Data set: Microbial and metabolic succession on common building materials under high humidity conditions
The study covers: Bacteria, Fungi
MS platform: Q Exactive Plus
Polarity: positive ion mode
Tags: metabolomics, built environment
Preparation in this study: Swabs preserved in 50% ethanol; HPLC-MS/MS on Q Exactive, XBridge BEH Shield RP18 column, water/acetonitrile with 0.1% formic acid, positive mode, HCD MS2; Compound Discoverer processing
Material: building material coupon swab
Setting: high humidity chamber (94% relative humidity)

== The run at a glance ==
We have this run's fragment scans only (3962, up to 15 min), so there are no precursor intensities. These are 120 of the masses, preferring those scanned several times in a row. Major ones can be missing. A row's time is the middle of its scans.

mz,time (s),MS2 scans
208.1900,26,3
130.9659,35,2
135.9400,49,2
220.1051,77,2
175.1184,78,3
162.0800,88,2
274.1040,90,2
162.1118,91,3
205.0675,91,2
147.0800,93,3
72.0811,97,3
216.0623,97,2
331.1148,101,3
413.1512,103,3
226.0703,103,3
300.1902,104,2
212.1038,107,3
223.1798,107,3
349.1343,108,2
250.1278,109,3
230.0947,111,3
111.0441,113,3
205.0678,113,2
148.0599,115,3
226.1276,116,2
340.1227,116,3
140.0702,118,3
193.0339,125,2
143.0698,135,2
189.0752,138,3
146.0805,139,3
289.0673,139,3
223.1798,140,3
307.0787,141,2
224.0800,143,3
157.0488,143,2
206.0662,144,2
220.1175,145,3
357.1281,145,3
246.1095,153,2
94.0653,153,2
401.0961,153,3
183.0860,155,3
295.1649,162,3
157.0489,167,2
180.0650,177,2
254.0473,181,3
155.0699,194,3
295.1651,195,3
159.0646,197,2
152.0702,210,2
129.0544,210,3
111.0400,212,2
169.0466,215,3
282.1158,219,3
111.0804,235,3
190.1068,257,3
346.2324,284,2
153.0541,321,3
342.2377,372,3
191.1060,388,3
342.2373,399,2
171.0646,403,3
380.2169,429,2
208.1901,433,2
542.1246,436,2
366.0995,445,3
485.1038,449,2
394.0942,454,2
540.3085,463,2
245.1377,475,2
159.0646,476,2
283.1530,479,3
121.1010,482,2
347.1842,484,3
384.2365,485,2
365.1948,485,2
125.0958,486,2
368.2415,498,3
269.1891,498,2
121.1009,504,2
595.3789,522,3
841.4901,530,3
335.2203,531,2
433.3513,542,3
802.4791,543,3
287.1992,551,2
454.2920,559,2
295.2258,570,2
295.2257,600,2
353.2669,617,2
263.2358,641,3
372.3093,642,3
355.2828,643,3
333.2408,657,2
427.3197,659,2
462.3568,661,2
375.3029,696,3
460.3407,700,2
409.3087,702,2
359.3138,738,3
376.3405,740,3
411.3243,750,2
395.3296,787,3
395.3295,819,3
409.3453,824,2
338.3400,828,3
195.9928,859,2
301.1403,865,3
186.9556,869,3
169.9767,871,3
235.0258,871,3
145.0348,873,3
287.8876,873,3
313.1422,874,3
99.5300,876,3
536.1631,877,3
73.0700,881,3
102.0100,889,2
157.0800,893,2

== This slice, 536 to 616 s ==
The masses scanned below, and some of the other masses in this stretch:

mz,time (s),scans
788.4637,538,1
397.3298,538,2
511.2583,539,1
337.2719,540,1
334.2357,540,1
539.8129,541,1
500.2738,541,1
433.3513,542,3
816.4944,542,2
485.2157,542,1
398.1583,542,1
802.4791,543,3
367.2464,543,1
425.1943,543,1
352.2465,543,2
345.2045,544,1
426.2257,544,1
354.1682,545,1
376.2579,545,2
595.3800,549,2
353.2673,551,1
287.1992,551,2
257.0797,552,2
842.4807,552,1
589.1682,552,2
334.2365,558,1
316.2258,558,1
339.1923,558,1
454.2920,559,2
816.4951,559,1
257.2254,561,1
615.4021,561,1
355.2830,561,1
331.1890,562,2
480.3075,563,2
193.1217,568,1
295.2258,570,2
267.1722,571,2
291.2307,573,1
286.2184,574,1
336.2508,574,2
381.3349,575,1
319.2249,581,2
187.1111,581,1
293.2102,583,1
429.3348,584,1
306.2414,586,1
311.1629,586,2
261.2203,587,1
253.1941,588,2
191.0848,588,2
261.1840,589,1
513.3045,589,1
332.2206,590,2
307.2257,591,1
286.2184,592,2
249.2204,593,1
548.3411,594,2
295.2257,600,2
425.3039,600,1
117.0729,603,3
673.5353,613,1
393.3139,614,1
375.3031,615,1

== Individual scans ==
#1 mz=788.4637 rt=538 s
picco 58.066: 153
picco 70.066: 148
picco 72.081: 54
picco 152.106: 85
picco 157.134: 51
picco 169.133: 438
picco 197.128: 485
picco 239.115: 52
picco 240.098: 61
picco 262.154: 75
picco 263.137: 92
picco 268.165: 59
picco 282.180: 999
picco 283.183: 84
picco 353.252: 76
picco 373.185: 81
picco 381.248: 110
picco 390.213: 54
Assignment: Tentatively CCC(C)(NC(=O)C(C)(C)NC(=O)C(NC(=O)C1CCCN1)C(C)C)C(=O)NC(CCC(N)=O)C(=O)NC(CCC(N)=O)C(=O)NC(CO)Cc1ccccc1 or a related isomer (C38H61N9O9, [M+H]+). Likely class: Polypeptides.
Peaks:
282.180: C14H24N3O3+
268.165: C13H22N3O3+
263.137: C10H15N8O+
262.154: C14H20N3O2+
240.098: C10H14N3O4+
197.128: C10H17N2O2+
169.133: C9H17N2O+
157.134: C8H17N2O+
152.106: C9H14NO+
72.081: C4H10N+
70.066: C4H8N+
58.066: C3H8N+
Ranked candidates for C38H61N9O9 [M+H]+:
CCC(C)(NC(=O)C(C)(C)NC(=O)C(NC(=O)C1CCCN1)C(C)C)C(=O)NC(CCC(N)=O)C(=O)NC(CCC(N)=O)C(=O)NC(CO)Cc1ccccc1 0.34
CC(C)C(NC(=O)C1CCCN1)C(=O)NC(C)(C)C(=O)NC(C(=O)NC(CCC(N)=O)C(=O)NC(CCC(N)=O)C(=O)NC(CO)Cc1ccccc1)C(C)C (in silico) 0.03
other 0.63

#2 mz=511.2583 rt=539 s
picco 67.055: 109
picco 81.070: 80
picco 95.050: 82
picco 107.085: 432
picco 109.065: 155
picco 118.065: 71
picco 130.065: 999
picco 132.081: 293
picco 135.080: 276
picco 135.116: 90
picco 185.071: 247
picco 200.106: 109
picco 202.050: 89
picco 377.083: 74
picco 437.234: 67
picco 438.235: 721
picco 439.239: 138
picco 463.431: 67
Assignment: By mass alone: 135.080 C9H11O+, 132.081 C9H10N+, 130.065 C9H8N+, 118.065 C8H8N+, 109.065 C7H9O+, 107.085 C8H11+, 95.050 C6H7O+, 81.070 C6H9+, 67.055 C5H7+. Formula candidates: C20H39N4O11+, score 0.09.

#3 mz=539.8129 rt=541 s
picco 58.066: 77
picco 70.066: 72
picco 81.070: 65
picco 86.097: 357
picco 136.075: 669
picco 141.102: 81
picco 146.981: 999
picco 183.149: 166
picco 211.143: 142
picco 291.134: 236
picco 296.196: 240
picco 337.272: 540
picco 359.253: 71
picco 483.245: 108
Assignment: By mass alone: 141.102 C7H13N2O+, 86.097 C5H12N+, 81.070 C6H9+, 70.066 C4H8N+, 58.066 C3H8N+.

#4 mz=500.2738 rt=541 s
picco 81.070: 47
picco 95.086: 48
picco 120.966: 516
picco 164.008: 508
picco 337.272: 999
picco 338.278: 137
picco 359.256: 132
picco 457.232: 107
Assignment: [M+Na]+ of LPE 18:2, C23H44NO7P.
Peaks:
457.232: C21H39NaO7P+
359.256: C21H36NaO3+
164.008: C2H8NNaO4P+
95.086: C7H11+
81.070: C6H9+

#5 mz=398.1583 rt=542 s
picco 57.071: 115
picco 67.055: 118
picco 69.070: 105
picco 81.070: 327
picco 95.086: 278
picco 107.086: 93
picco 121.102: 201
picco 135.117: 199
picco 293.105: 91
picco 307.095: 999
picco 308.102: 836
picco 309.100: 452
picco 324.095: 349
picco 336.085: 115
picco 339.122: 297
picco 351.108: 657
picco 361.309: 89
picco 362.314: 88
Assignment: Ion C22H24NO6+, likely [M+H]+ of C22H23NO6; structure open.
Peaks:
351.108: C20H17NO5+•
339.122: C20H19O5+
336.085: C19H14NO5+
309.100: C18H15NO4+•
307.095: C19H15O4+
135.117: C10H15+
121.102: C9H13+
107.086: C8H11+
95.086: C7H11+
81.070: C6H9+
69.070: C5H9+
67.055: C5H7+
57.071: C4H9+

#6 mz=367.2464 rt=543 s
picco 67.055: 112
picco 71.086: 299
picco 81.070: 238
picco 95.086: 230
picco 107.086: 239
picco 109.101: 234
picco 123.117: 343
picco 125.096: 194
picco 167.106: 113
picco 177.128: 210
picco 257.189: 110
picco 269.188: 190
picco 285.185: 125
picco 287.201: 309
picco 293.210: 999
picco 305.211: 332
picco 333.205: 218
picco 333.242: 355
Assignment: Ion formula C21H35O5+; adduct and structure open.
Peaks:
333.205: C20H29O4+
305.211: C19H29O3+
293.210: C18H29O3+
287.201: C19H27O2+
285.185: C19H25O2+
257.189: C18H25O+
167.106: C10H15O2+
125.096: C8H13O+
123.117: C9H15+
109.101: C8H13+
107.086: C8H11+
95.086: C7H11+
81.070: C6H9+
71.086: C5H11+
67.055: C5H7+

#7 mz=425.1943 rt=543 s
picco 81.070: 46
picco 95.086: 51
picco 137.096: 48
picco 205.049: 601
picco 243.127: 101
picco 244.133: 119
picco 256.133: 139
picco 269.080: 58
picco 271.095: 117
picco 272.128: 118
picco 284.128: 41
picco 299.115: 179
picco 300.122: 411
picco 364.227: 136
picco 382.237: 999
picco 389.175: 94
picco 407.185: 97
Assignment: Best ion formula, uncertain: C25H29O6+. This ion alone may not settle the call. Much of the strong signal is not assigned to this ion.

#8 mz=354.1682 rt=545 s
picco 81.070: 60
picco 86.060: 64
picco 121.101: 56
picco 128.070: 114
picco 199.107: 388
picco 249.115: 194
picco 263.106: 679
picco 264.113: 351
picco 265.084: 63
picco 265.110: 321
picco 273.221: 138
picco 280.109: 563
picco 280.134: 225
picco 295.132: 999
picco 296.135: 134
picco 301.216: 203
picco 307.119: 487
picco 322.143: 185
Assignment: Ion formula C21H24NO4+; adduct and structure open.
Peaks:
322.143: C20H20NO3+
307.119: C19H17NO3+•
295.132: C19H19O3+
280.134: C18H18NO2+
280.109: C18H16O3+•
265.110: C17H15NO2+•
264.113: C18H16O2+•
263.106: C18H15O2+
249.115: C17H15NO+•
128.070: C6H10NO2+
121.101: C9H13+
86.060: C4H8NO+
81.070: C6H9+

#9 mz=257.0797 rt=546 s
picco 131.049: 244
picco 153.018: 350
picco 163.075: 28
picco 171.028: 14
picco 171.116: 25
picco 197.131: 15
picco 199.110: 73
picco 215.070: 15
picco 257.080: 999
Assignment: Tentative: Pinocembrin (C15H12O4, [M+H]+), c12cc(O)cc(O)c1C(=O)CC(c1ccccc1)O2, or a close isomer.
Peaks:
257.080: C15H13O4+ precursor
215.070: C13H11O3+
153.018: C7H5O4+
131.049: C9H7O+

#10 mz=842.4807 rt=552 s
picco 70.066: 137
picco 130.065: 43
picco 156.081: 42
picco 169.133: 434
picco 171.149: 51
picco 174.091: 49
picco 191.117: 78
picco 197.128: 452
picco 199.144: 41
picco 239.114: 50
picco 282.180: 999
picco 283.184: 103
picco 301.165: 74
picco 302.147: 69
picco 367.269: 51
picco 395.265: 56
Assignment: By mass alone: 171.149 C9H19N2O+, 70.066 C4H8N+.

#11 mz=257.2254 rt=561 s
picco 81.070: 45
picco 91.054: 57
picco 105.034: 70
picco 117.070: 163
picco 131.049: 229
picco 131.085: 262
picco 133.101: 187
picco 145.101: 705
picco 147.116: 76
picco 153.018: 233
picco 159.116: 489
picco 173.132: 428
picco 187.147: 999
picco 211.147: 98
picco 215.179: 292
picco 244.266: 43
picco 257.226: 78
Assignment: Ion formula C19H29+; adduct and structure open.
Peaks:
257.226: C19H29+ precursor
215.179: C16H23+
187.147: C14H19+
173.132: C13H17+
159.116: C12H15+
147.116: C11H15+
145.101: C11H13+
133.101: C10H13+
131.085: C10H11+
117.070: C9H9+
91.054: C7H7+
81.070: C6H9+

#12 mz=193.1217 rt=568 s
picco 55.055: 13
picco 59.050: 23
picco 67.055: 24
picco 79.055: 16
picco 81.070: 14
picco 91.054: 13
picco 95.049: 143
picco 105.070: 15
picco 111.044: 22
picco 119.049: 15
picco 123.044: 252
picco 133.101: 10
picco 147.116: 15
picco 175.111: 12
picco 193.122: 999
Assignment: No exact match. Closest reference: 4-(4-Hydroxyphenyl)butan-2-one, CC(=O)CCc1ccc(O)cc1 ([M+H]+ 165.0910), shifted by +28.0313 (+C2H4). That gives C12H16O2 ([M+H]+). Treat the relationship as a lead only.
Peaks:
193.122: C12H17O2+ precursor
147.116: C11H15+
123.044: C7H7O2+
119.049: C8H7O+
111.044: C6H7O2+
105.070: C8H9+
95.049: C6H7O+
91.054: C7H7+
81.070: C6H9+
79.055: C6H7+
67.055: C5H7+
55.055: C4H7+

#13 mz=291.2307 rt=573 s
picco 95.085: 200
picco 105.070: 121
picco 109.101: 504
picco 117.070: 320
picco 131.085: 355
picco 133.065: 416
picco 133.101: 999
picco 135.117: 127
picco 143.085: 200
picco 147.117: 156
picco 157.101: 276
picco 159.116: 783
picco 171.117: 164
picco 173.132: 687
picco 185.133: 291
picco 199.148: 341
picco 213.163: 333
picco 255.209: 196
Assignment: Ion C19H31O2+, likely [M+H]+ of C19H30O2; structure open.
Peaks:
213.163: C16H21+
173.132: C13H17+
159.116: C12H15+
157.101: C12H13+
147.117: C11H15+
143.085: C11H11+
135.117: C10H15+
133.101: C10H13+
133.065: C9H9O+
131.085: C10H11+
117.070: C9H9+
109.101: C8H13+
105.070: C8H9+
95.085: C7H11+

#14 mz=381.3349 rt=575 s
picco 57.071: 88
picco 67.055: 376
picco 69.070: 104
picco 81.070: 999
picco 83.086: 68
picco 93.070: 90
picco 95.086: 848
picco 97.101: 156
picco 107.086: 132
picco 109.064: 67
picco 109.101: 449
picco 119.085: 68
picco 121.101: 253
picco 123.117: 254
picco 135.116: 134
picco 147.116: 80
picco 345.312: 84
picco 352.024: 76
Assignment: Ion formula C24H45O3+; adduct and structure open.
Peaks:
147.116: C11H15+
135.116: C10H15+
123.117: C9H15+
121.101: C9H13+
119.085: C9H11+
109.101: C8H13+
109.064: C7H9O+
107.086: C8H11+
97.101: C7H13+
95.086: C7H11+
93.070: C7H9+
83.086: C6H11+
81.070: C6H9+
69.070: C5H9+
67.055: C5H7+
57.071: C4H9+

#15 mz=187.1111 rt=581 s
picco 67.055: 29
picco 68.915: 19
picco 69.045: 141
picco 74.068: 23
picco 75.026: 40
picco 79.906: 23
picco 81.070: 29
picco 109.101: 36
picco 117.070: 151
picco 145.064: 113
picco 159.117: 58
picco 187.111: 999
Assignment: Ion formula C13H15O+; adduct and structure open. May be an in-source fragment.
Peaks:
187.111: C13H15O+ precursor
159.117: C12H15+
145.064: C10H9O+
117.070: C9H9+
81.070: C6H9+
67.055: C5H7+

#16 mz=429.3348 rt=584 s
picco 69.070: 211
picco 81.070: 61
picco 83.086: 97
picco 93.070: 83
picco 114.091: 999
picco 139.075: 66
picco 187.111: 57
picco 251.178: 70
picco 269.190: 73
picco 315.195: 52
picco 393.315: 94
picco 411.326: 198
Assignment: Best ion formula, uncertain: C28H45O3+. Much of the strong signal is not assigned to this ion.

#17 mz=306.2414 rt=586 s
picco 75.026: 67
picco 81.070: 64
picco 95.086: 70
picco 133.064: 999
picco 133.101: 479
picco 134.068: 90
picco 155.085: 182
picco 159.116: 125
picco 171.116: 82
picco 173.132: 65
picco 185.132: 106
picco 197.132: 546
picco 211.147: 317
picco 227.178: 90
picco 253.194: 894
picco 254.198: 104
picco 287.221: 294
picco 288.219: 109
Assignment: Ion C19H32NO2+, likely [M+NH4]+ of C19H28O2; structure open.
Peaks:
253.194: C19H25+
227.178: C17H23+
211.147: C16H19+
173.132: C13H17+
159.116: C12H15+
155.085: C12H11+
133.101: C10H13+
133.064: C9H9O+
95.086: C7H11+
81.070: C6H9+

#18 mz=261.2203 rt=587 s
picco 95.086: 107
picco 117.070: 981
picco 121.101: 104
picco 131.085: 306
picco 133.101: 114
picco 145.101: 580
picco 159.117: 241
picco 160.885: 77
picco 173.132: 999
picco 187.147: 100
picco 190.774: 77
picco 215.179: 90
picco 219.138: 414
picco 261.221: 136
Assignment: Ion formula C18H29O+; adduct and structure open.
Peaks:
261.221: C18H29O+ precursor
215.179: C16H23+
187.147: C14H19+
173.132: C13H17+
159.117: C12H15+
145.101: C11H13+
133.101: C10H13+
131.085: C10H11+
121.101: C9H13+
117.070: C9H9+
95.086: C7H11+

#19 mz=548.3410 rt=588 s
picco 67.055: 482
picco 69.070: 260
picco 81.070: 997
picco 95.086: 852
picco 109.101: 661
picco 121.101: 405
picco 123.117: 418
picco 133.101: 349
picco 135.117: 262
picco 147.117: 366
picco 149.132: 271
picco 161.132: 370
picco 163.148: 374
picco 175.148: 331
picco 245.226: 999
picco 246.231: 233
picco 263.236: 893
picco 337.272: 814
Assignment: Ion C27H50NO10+, likely [M+NH4]+ of C27H46O10; structure open. Likely class: Fatty Acyls.
Peaks:
337.272: C21H37O3+
263.236: C18H31O+
245.226: C18H29+
175.148: C13H19+
163.148: C12H19+
161.132: C12H17+
149.132: C11H17+
147.117: C11H15+
135.117: C10H15+
133.101: C10H13+
123.117: C9H15+
121.101: C9H13+
109.101: C8H13+
95.086: C7H11+
81.070: C6H9+
69.070: C5H9+
67.055: C5H7+

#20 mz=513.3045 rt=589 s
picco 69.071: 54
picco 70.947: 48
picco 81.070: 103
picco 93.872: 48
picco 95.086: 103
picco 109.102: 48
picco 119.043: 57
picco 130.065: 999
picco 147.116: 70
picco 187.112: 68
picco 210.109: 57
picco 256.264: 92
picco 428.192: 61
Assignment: By mass alone: 147.116 C11H15+, 130.065 C9H8N+, 95.086 C7H11+, 81.070 C6H9+, 69.071 C5H9+.

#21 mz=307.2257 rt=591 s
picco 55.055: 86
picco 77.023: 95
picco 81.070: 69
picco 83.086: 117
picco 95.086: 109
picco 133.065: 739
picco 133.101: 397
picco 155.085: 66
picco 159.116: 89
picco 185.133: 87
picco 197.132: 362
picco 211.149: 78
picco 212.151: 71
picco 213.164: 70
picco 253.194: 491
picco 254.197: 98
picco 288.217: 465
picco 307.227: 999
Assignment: Ion C19H31O3+, likely [M+H]+ of C19H30O3; structure open. Likely class: Steroids and steroid derivatives.
Peaks:
307.227: C19H31O3+ precursor
253.194: C19H25+
213.164: C16H21+
211.149: C16H19+
159.116: C12H15+
155.085: C12H11+
133.101: C10H13+
133.065: C9H9O+
95.086: C7H11+
83.086: C6H11+
81.070: C6H9+
77.023: C2H5O3+
55.055: C4H7+
Ranked candidates for C19H30O3 [M+H]+:
Androstenetriol, CC12CCC(O)CC1=CCC1C2CCC2(C)C(O)C(O)CC12 0.08
CC12CCC(O)CC1=CCC1C2C(O)CC2(C)C(O)CCC12 0.06
beta-AET, CC12CCC(O)CC1=CC(O)C1C2CCC2(C)C(O)CCC12 0.05
Androst-5-ene-3beta,17beta,19-triol, CC12CCC3C(CC=C4CC(O)CCC43CO)C1CCC2O 0.04
other 0.77

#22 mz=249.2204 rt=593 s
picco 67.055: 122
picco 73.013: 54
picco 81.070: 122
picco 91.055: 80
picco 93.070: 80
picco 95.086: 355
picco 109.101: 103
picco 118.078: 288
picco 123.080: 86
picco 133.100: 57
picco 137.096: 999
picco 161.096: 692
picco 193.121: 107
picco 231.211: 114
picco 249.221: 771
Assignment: Ion formula C17H29O+; adduct and structure open.
Peaks:
249.221: C17H29O+ precursor
231.211: C17H27+
137.096: C9H13O+
133.100: C10H13+
123.080: C8H11O+
118.078: C9H10+•
109.101: C8H13+
95.086: C7H11+
93.070: C7H9+
91.055: C7H7+
81.070: C6H9+
67.055: C5H7+

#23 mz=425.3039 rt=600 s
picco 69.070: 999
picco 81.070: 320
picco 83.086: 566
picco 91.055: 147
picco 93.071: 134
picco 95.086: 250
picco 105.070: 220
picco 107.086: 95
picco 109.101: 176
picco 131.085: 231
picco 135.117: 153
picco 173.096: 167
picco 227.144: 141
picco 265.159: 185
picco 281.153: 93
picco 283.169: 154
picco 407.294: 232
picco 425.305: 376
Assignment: Ion formula C28H41O3+; adduct and structure open. Likely class: Steroids and steroid derivatives.
Peaks:
425.305: C28H41O3+ precursor
407.294: C28H39O2+
283.169: C19H23O2+
281.153: C19H21O2+
265.159: C19H21O+
227.144: C16H19O+
173.096: C12H13O+
135.117: C10H15+
131.085: C10H11+
109.101: C8H13+
107.086: C8H11+
105.070: C8H9+
95.086: C7H11+
93.071: C7H9+
91.055: C7H7+
83.086: C6H11+
81.070: C6H9+
69.070: C5H9+

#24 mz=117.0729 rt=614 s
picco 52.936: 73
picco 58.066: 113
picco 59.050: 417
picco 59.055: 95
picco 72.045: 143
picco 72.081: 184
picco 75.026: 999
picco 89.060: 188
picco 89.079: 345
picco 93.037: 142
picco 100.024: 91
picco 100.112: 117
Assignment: Neutral losses: CO to 89.079, C3H6 to 75.026.

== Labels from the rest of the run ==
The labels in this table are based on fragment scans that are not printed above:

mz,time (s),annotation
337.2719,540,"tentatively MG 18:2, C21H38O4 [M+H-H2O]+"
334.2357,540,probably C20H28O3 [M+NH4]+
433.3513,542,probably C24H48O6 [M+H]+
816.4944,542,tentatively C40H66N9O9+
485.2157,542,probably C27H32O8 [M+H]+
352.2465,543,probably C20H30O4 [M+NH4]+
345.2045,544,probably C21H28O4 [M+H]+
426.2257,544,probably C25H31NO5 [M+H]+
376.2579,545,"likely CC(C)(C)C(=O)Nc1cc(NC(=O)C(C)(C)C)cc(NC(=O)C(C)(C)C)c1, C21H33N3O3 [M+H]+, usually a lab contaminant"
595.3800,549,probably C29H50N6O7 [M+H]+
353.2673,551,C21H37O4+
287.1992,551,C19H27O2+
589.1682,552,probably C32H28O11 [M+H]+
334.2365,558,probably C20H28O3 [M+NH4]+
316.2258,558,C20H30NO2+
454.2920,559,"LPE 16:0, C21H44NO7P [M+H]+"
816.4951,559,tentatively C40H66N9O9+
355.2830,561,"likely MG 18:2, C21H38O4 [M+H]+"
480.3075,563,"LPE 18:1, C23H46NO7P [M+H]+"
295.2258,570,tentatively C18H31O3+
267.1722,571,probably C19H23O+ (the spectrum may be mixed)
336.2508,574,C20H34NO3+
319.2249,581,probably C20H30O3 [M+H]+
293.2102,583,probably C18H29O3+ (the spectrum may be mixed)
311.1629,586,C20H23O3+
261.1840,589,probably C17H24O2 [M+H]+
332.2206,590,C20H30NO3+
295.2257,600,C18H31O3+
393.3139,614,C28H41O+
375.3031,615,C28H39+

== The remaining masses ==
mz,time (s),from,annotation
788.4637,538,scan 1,"tentatively CCC(C)(NC(=O)C(C)(C)NC(=O)C(NC(=O)C1CCCN1)C(C)C)C(=O)NC(CCC(N)=O)C(=O)NC(CCC(N)=O)C(=O)NC(CO)Cc1ccccc1 or an isomer, C38H61N9O9 [M+H]+"
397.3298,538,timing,probably [M+H-2H2O]+ of the molecule that gives 433.3513 (C24H48O6)
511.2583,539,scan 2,unassigned
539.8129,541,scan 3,unassigned
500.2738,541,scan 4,"LPE 18:2, C23H44NO7P [M+Na]+"
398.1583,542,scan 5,probably C22H23NO6 [M+H]+
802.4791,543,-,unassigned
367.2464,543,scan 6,C21H35O5+
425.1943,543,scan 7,tentatively C25H29O6+ (the spectrum may be mixed)
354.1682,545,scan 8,C21H24NO4+
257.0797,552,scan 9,"tentatively Pinocembrin or an isomer, C15H12O4 [M+H]+"
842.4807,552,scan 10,unassigned
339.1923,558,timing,probably [M+Na]+ of the molecule that gives 334.2365 (C20H28O3)
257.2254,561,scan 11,C19H29+
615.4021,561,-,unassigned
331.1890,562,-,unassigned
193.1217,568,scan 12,probably C12H16O2 [M+H]+
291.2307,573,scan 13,probably C19H30O2 [M+H]+
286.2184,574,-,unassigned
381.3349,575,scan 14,C24H45O3+
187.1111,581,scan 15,probably C13H15O+
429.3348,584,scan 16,tentatively C28H45O3+ (the spectrum may be mixed)
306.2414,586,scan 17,probably C19H28O2 [M+NH4]+
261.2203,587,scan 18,C18H29O+
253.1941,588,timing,probably [M+H-2H2O]+ of the molecule that gives 306.2414 (C19H28O2)
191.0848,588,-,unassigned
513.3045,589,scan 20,unassigned
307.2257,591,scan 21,probably C19H30O3 [M+H]+
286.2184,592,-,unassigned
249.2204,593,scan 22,C17H29O+
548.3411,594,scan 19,probably C27H46O10 [M+NH4]+
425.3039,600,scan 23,C28H41O3+
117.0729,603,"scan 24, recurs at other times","unassigned (perhaps background, or a peak's tail)"
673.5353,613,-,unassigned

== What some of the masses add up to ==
- At 542 s, 2 masses probably come from one molecule, C24H48O6: 433.3513 [M+H]+ and 397.3298 [M+H-2H2O]+.
- At 558 s, 2 masses probably come from one molecule, C20H28O3: 334.2365 [M+NH4]+ and 339.1923 [M+Na]+.
- At 586 s, 2 masses probably come from one molecule, C19H28O2: 306.2414 [M+NH4]+ and 253.1941 [M+H-2H2O]+.